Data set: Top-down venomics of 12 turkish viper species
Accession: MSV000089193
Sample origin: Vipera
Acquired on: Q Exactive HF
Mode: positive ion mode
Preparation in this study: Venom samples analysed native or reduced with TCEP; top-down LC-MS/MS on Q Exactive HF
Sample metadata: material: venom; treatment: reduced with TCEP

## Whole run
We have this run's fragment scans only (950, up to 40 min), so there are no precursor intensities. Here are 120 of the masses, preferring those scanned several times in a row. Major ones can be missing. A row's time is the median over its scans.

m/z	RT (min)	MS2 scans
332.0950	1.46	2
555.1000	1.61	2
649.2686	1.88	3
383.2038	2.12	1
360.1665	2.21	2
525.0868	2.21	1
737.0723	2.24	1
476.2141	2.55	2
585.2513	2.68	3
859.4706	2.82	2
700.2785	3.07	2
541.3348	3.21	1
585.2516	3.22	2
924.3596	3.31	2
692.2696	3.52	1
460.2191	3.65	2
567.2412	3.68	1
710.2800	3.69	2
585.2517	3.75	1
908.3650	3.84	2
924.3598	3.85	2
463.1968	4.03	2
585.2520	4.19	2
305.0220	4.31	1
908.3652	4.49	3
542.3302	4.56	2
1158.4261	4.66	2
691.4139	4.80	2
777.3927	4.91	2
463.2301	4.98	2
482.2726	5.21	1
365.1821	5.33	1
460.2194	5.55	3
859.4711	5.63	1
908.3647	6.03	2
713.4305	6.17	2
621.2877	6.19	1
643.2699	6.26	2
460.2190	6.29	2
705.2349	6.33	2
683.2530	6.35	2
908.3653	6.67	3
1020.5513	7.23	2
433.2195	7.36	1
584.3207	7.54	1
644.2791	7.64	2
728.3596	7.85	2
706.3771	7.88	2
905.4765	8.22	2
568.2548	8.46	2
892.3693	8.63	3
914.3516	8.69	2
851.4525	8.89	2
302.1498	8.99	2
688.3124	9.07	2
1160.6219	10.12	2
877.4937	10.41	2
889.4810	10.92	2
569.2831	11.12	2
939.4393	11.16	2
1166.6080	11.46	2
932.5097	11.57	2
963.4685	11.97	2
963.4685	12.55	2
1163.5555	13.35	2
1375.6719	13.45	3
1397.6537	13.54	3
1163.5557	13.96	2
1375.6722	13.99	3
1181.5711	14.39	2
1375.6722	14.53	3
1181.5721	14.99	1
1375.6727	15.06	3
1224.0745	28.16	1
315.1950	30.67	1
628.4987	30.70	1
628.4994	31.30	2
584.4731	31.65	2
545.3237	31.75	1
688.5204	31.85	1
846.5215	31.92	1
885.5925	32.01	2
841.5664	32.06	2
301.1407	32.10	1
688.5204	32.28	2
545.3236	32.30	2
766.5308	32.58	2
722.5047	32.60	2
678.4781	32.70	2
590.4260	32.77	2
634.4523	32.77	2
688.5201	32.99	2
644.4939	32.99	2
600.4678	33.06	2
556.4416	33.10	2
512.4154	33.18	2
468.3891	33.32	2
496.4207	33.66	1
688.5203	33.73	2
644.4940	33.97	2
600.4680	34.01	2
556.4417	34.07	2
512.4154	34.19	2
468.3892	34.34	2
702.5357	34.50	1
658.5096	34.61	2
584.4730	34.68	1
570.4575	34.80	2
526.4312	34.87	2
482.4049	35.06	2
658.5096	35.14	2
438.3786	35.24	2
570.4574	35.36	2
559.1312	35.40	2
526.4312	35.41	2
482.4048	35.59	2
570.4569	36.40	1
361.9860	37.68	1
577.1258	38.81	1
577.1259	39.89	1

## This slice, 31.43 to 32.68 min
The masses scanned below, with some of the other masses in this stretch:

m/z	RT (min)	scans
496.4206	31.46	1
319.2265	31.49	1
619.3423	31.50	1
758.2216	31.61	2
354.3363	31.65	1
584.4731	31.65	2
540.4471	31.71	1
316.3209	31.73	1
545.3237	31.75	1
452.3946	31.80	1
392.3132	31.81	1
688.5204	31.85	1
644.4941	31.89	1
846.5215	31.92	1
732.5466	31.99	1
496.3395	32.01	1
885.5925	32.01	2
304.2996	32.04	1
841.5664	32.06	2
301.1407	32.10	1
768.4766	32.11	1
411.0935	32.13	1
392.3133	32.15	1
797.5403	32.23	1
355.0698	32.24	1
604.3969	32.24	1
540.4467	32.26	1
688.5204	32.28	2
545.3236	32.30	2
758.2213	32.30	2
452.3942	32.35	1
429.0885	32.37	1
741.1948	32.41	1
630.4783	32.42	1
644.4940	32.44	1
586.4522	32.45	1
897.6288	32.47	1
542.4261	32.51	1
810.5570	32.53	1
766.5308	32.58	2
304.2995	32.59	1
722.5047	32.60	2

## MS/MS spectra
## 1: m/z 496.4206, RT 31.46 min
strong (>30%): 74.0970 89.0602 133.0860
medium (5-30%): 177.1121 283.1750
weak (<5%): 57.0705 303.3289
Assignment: The ion is C26H58NO7+.
Annotated peaks: 283.1750: C12H27O7+; 57.0705: C4H9+

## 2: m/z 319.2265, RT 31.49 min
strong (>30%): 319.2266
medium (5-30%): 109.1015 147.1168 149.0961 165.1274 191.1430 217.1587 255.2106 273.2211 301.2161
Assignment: C20H31O3+; most likely C20H30O3 as [M+H]+. No structure assigned. Likely class: Prenol lipids.
Annotated peaks: 319.2266: C20H31O3+ precursor; 301.2161: C20H29O2+ (loss of H2O); 273.2211: C19H29O+ (loss of CH2O2); 255.2106: C19H27+ (loss of CH2O2 + H2O); 217.1587: C15H21O+; 191.1430: C13H19O+; 165.1274: C11H17O+; 149.0961: C10H13O+; 147.1168: C11H15+; 109.1015: C8H13+

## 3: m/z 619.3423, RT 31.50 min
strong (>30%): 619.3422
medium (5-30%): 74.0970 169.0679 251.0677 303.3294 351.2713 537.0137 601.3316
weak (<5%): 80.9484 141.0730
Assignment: Fragments with one fitting formula: 74.0970 C4H12N+.

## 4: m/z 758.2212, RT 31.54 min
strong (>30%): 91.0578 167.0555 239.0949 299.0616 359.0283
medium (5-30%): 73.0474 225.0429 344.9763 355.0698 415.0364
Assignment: Likely siloxane background ion.

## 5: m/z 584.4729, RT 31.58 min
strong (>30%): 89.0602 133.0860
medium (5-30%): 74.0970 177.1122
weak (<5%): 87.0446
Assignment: [M+NH4]+ of C30H62O9; a weak lead is CCCCCCCCCCCCCCOCCOCCOCCOCCOCCOCCOCCOCCO or something close to it. Likely class: Organooxygen compounds.
Annotated peaks: 177.1122: C8H17O4+; 133.0860: C6H13O3+; 89.0602: C4H9O2+; 87.0446: C4H7O2+

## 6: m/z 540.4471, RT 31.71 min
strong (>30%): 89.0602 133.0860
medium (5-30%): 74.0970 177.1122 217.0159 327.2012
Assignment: [M+NH4]+ of C28H58O8; a weak lead is CCCCCCCCCCCCCCOCCOCCOCCOCCOCCOCCOCCO or something close to it. Likely class: Organooxygen compounds.
Annotated peaks: 327.2012: C14H31O8+

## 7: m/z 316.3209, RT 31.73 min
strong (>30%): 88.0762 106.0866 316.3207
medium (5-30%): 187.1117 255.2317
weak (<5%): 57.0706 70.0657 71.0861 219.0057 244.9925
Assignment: The ion is C19H42NO2+.
Annotated peaks: 316.3207: C19H42NO2+ precursor; 71.0861: C5H11+; 57.0706: C4H9+

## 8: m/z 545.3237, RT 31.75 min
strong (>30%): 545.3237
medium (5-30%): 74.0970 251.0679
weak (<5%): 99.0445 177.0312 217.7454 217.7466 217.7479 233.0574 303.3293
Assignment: Fragments with one fitting formula: 99.0445 C5H7O2+, 74.0970 C4H12N+.

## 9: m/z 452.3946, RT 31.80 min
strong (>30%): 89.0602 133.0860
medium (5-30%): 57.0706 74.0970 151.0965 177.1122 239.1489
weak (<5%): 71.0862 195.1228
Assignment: [M+NH4]+ of C24H50O6; a weak lead is CCCCCCCCCCCCCCOCCOCCOCCOCCOCCO or something close to it.
Annotated peaks: 239.1489: C10H23O6+; 195.1228: C8H19O5+; 151.0965: C6H15O4+; 71.0862: C5H11+; 57.0706: C4H9+

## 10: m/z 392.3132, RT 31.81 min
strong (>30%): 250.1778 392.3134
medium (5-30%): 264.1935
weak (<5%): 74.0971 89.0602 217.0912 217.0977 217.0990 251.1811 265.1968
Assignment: Fragments with one fitting formula: 89.0602 C4H9O2+, 74.0971 C4H12N+.

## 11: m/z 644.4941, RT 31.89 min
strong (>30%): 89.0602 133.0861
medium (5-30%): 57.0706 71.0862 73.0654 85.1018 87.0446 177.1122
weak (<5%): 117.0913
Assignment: [M+NH4]+ of C32H66O11; a weak lead is CCCCCCCCCCCCOCCOCCOCCOCCOCCOCCOCCOCCOCCOCCO or something close to it.
Possible structures for C32H66O11 [M+NH4]+ (probability): CCCCCCCCCCCCOCCOCCOCCOCCOCCOCCOCCOCCOCCOCCO, p=0.34; something else, p=0.66
Annotated peaks: 177.1122: C8H17O4+; 133.0861: C6H13O3+; 117.0913: C6H13O2+; 89.0602: C4H9O2+; 87.0446: C4H7O2+; 85.1018: C6H13+; 73.0654: C4H9O+; 71.0862: C5H11+; 57.0706: C4H9+

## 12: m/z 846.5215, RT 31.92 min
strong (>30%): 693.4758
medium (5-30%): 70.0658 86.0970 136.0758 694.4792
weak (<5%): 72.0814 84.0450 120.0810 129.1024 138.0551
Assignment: Fragments with one fitting formula: 86.0970 C5H12N+, 70.0658 C4H8N+.

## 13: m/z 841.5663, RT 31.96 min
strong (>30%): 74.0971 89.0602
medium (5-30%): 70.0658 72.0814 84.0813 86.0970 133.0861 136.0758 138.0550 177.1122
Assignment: Fragments with one fitting formula: 133.0861 C6H13O3+, 89.0602 C4H9O2+, 86.0970 C5H12N+, 84.0813 C5H10N+, 74.0971 C4H12N+, 72.0814 C4H10N+, 70.0658 C4H8N+. Often a marker: 133.0861 (polyethylene glycol unit), 89.0602 (polyethylene glycol unit); isomers are possible.

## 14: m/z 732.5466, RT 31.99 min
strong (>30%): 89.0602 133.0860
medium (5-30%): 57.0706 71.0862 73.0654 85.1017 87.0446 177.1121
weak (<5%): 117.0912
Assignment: C36H78NO13+; most likely C36H74O13 as [M+NH4]+. No structure assigned. Likely class: Organooxygen compounds.
Possible structures for C36H74O13 [M+NH4]+ (probability): CCCCCCCCCCCCOCCOCCOCCOCCOCCOCCOCCOCCOCCOCCOCCOCCO, p=0.55; something else, p=0.45
Annotated peaks: 177.1121: C8H17O4+; 133.0860: C6H13O3+; 117.0912: C6H13O2+; 89.0602: C4H9O2+; 87.0446: C4H7O2+; 85.1017: C6H13+; 73.0654: C4H9O+; 71.0862: C5H11+; 57.0706: C4H9+

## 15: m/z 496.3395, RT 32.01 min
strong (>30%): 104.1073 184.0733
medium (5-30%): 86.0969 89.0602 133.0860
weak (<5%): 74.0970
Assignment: [M+H]+ of LPC 16:0, C24H50NO7P (rule-based lipid annotation).
Annotated peaks: 184.0733: C5H15NO4P+; 104.1073: C5H14NO+; 86.0969: C5H12N+; 74.0970: C4H12N+

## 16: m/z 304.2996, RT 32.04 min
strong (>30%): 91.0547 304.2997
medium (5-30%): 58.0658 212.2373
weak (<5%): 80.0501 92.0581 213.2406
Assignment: [M]+ of C21H38N: Benzododecinium, CCCCCCCCCCCC[N+](C)(C)Cc1ccccc1, or an isomer much like it.
Annotated peaks: 304.2997: C21H38N+ precursor; 212.2373: C14H30N+ (loss of C7H8); 91.0547: C7H7+; 80.0501: C5H6N+; 58.0658: C3H8N+

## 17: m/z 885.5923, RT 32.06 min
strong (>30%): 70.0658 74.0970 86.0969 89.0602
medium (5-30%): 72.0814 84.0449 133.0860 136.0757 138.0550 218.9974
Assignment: Fragments with one fitting formula: 89.0602 C4H9O2+, 86.0969 C5H12N+, 84.0449 C4H6NO+, 74.0970 C4H12N+, 72.0814 C4H10N+, 70.0658 C4H8N+. Often a marker: 89.0602 (polyethylene glycol unit), 86.0969 (leucine or isoleucine immonium), 84.0449 (glutamate or glutamine fragment); isomers are possible.

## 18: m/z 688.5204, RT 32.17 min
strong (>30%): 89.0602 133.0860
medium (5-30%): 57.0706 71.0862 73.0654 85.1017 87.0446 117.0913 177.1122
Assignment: C34H74NO12+; most likely C34H70O12 as [M+NH4]+. No structure assigned. Likely class: Organooxygen compounds.
Possible structures for C34H70O12 [M+NH4]+ (probability): CCCCCCCCCCCCOCCOCCOCCOCCOCCOCCOCCOCCOCCOCCOCCO, p=0.52; something else, p=0.48
Annotated peaks: 177.1122: C8H17O4+; 133.0860: C6H13O3+; 117.0913: C6H13O2+; 89.0602: C4H9O2+; 87.0446: C4H7O2+; 85.1017: C6H13+; 73.0654: C4H9O+; 71.0862: C5H11+; 57.0706: C4H9+

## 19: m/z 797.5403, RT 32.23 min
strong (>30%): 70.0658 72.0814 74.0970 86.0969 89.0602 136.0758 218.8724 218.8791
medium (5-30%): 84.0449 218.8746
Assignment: Fragments with one fitting formula: 89.0602 C4H9O2+, 86.0969 C5H12N+, 84.0449 C4H6NO+, 74.0970 C4H12N+, 72.0814 C4H10N+, 70.0658 C4H8N+. Often a marker: 89.0602 (polyethylene glycol unit), 86.0969 (leucine or isoleucine immonium), 84.0449 (glutamate or glutamine fragment); isomers are possible.

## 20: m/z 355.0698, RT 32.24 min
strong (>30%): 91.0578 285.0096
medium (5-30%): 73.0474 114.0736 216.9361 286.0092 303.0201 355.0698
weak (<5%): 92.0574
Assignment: Likely siloxane background ion.

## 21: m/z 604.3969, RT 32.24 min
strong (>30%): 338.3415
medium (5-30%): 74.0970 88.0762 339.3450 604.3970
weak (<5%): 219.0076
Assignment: Ranked ion formulas (unconfirmed): C31H59NO8P+ 0.86; C33H54N3O7+ 0.09. If right, neutral C31H58NO8P, [M+H]+. Assuming C31H59NO8P+: fragments: 338.3415 C22H44NO+, 88.0762 C4H10NO+, 74.0970 C4H12N+.

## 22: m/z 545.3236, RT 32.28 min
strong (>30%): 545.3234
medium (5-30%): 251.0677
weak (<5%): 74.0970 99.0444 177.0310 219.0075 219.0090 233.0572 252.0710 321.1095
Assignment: Fragments with one fitting formula: 99.0444 C5H7O2+, 74.0970 C4H12N+.

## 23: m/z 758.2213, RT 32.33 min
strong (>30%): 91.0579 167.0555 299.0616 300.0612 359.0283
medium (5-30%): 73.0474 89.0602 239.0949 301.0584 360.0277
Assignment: Likely siloxane background ion.

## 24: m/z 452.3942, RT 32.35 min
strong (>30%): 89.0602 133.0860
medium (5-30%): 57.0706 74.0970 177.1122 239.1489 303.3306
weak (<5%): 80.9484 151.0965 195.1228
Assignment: The ion is C24H54NO6+.
Annotated peaks: 239.1489: C10H23O6+; 195.1228: C8H19O5+; 151.0965: C6H15O4+; 57.0706: C4H9+

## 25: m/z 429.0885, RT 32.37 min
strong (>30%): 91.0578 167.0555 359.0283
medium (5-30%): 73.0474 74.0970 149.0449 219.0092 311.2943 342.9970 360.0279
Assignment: Likely siloxane background ion.

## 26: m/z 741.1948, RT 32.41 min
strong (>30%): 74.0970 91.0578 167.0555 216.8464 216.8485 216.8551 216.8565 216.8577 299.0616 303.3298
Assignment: Likely siloxane background ion. This scan alone may not settle the call.

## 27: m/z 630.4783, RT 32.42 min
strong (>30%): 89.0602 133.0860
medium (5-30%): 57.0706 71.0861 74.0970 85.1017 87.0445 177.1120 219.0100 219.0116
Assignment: [M+NH4]+ of C31H64O11; a weak lead is CCCCCCCCCCCOCCOCCOCCOCCOCCOCCOCCOCCOCCOCCO or something close to it.
Annotated peaks: 177.1120: C8H17O4+; 133.0860: C6H13O3+; 89.0602: C4H9O2+; 87.0445: C4H7O2+; 85.1017: C6H13+; 71.0861: C5H11+; 57.0706: C4H9+

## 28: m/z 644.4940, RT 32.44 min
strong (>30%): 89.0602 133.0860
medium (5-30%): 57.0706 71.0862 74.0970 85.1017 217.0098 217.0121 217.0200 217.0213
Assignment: C32H70NO11+; most likely C32H66O11 as [M+NH4]+. No structure assigned. Likely class: Organooxygen compounds.
Possible structures for C32H66O11 [M+NH4]+ (probability): CCCCCCCCCCCCOCCOCCOCCOCCOCCOCCOCCOCCOCCOCCO, p=0.46; something else, p=0.54
Annotated peaks: 133.0860: C6H13O3+; 89.0602: C4H9O2+; 85.1017: C6H13+; 71.0862: C5H11+; 57.0706: C4H9+

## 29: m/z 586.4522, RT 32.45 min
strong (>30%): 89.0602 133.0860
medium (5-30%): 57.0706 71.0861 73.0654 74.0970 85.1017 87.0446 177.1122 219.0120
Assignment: The ion is C29H64NO10+.
Annotated peaks: 177.1122: C8H17O4+; 133.0860: C6H13O3+; 89.0602: C4H9O2+; 87.0446: C4H7O2+; 85.1017: C6H13+; 73.0654: C4H9O+; 71.0861: C5H11+; 57.0706: C4H9+

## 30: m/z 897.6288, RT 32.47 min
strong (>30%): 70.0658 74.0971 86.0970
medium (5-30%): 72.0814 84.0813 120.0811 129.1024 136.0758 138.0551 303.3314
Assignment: Fragments with one fitting formula: 129.1024 C6H13N2O+, 120.0811 C8H10N+, 86.0970 C5H12N+, 84.0813 C5H10N+, 74.0971 C4H12N+, 72.0814 C4H10N+, 70.0658 C4H8N+. Often a marker: 120.0811 (phenylalanine immonium), 86.0970 (leucine or isoleucine immonium), 84.0813 (lysine or pipecolate immonium); isomers are possible.

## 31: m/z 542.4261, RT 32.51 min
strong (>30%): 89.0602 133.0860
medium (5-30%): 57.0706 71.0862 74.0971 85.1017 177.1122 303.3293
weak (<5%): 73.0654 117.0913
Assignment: The ion is C27H60NO9+.
Annotated peaks: 177.1122: C8H17O4+; 133.0860: C6H13O3+; 117.0913: C6H13O2+; 89.0602: C4H9O2+; 85.1017: C6H13+; 73.0654: C4H9O+; 71.0862: C5H11+; 57.0706: C4H9+

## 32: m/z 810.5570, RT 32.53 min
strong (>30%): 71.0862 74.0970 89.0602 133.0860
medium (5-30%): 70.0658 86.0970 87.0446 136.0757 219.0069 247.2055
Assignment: Best ion formula, uncertain: C41H80NO14+.
Annotated peaks: 247.2055: C17H27O+; 133.0860: C6H13O3+; 89.0602: C4H9O2+; 87.0446: C4H7O2+; 71.0862: C5H11+

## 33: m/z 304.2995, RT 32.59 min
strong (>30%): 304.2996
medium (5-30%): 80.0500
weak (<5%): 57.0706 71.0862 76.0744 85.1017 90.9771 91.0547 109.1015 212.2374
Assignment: [M]+ of C21H38N; a weak lead is Benzododecinium, CCCCCCCCCCCC[N+](C)(C)Cc1ccccc1 or something close to it.
Annotated peaks: 304.2996: C21H38N+ precursor; 212.2374: C14H30N+ (loss of C7H8); 109.1015: C8H13+; 91.0547: C7H7+; 85.1017: C6H13+; 80.0500: C5H6N+; 71.0862: C5H11+; 57.0706: C4H9+

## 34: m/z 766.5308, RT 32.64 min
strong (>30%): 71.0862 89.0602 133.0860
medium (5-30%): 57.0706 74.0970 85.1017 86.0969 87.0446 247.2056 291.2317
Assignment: [M+NH4]+ of C39H72O13; a weak lead is CCCCCCCCCc1ccc(OCCOCCOCCOCCOCCOCCOCCOCCOCCOCCOCCOCCO)cc1 or something close to it.
Possible structures for C39H72O13 [M+NH4]+ (probability): CCCCCCCCCc1ccc(OCCOCCOCCOCCOCCOCCOCCOCCOCCOCCOCCOCCO)cc1, p=0.33; CCCCCCC(C)(C)c1ccc(OCCOCCOCCOCCOCCOCCOCCOCCOCCOCCOCCOCCO)cc1, p=0.04; something else, p=0.63
Annotated peaks: 291.2317: C19H31O2+; 247.2056: C17H27O+; 133.0860: C6H13O3+; 89.0602: C4H9O2+; 87.0446: C4H7O2+; 85.1017: C6H13+; 71.0862: C5H11+; 57.0706: C4H9+

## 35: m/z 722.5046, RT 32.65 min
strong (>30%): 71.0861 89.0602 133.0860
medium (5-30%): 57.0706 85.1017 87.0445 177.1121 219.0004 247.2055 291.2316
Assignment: [M+NH4]+ of C37H68O12; a weak lead is CCCCCCCCCc1ccc(OCCOCCOCCOCCOCCOCCOCCOCCOCCOCCOCCO)cc1 or something close to it.
Possible structures for C37H68O12 [M+NH4]+ (probability): CCCCCCCCCc1ccc(OCCOCCOCCOCCOCCOCCOCCOCCOCCOCCOCCO)cc1, p=0.37; CCCCCCC(C)(C)c1ccc(OCCOCCOCCOCCOCCOCCOCCOCCOCCOCCOCCO)cc1, p=0.11; CCC(C)CCC(CC)c1ccc(OCCOCCOCCOCCOCCOCCOCCOCCOCCOCCOCCO)cc1, p=0.06; something else, p=0.46
Annotated peaks: 291.2316: C19H31O2+; 247.2055: C17H27O+; 177.1121: C8H17O4+; 133.0860: C6H13O3+; 89.0602: C4H9O2+; 87.0445: C4H7O2+; 85.1017: C6H13+; 71.0861: C5H11+; 57.0706: C4H9+

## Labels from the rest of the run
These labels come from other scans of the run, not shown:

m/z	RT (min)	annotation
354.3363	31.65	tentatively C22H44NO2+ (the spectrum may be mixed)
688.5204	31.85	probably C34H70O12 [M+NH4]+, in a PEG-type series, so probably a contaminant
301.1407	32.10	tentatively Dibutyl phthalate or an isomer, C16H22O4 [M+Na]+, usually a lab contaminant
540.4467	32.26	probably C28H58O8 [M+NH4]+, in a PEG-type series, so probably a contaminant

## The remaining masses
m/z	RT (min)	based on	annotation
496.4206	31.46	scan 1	C26H58NO7+, in a PEG-type series, so probably a contaminant
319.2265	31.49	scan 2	probably C20H30O3 [M+H]+
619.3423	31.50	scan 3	unknown
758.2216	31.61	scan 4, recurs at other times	probably a siloxane background ion (perhaps background, or a peak's tail)
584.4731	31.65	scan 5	tentatively CCCCCCCCCCCCCCOCCOCCOCCOCCOCCOCCOCCOCCO or an isomer, C30H62O9 [M+NH4]+, usually a lab contaminant
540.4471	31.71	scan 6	tentatively CCCCCCCCCCCCCCOCCOCCOCCOCCOCCOCCOCCO or an isomer, C28H58O8 [M+NH4]+, usually a lab contaminant
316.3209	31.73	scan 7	C19H42NO2+
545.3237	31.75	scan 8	unknown
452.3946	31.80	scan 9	tentatively CCCCCCCCCCCCCCOCCOCCOCCOCCOCCO or an isomer, C24H50O6 [M+NH4]+, usually a lab contaminant
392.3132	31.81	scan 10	unknown
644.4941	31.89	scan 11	tentatively CCCCCCCCCCCCOCCOCCOCCOCCOCCOCCOCCOCCOCCOCCO or an isomer, C32H66O11 [M+NH4]+, usually a lab contaminant
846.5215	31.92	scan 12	unknown
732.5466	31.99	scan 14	probably C36H74O13 [M+NH4]+, in a PEG-type series, so probably a contaminant
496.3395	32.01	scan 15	LPC 16:0, C24H50NO7P [M+H]+
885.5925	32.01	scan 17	unknown
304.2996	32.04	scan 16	Benzododecinium or an isomer, C21H38N [M]+, usually a lab contaminant
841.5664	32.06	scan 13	unknown
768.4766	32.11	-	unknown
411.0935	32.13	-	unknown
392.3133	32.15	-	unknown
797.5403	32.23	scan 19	unknown
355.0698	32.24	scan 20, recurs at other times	probably a siloxane background ion (perhaps background, or a peak's tail)
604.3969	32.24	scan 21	unknown
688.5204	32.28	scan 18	probably C34H70O12 [M+NH4]+, in a PEG-type series, so probably a contaminant
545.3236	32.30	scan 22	unknown
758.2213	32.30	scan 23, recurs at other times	probably a siloxane background ion (perhaps background, or a peak's tail)
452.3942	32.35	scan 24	C24H54NO6+, in a PEG-type series, so probably a contaminant
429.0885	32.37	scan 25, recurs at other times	probably a siloxane background ion (perhaps background, or a peak's tail)
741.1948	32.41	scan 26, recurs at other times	probably a siloxane background ion (perhaps background, or a peak's tail)
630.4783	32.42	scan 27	tentatively CCCCCCCCCCCOCCOCCOCCOCCOCCOCCOCCOCCOCCOCCO or an isomer, C31H64O11 [M+NH4]+, usually a lab contaminant
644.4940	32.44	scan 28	probably C32H66O11 [M+NH4]+, in a PEG-type series, so probably a contaminant
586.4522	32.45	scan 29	C29H64NO10+
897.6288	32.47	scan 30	unknown
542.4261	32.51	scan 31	C27H60NO9+
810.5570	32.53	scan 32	tentatively C41H80NO14+, in a PEG-type series, so probably a contaminant
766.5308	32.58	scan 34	tentatively CCCCCCCCCc1ccc(OCCOCCOCCOCCOCCOCCOCCOCCOCCOCCOCCOCCO)cc1 or an isomer, C39H72O13 [M+NH4]+, usually a lab contaminant
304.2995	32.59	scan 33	tentatively Benzododecinium or an isomer, C21H38N [M]+, usually a lab contaminant
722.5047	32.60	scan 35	tentatively CCCCCCCCCc1ccc(OCCOCCOCCOCCOCCOCCOCCOCCOCCOCCOCCO)cc1 or an isomer, C37H68O12 [M+NH4]+, usually a lab contaminant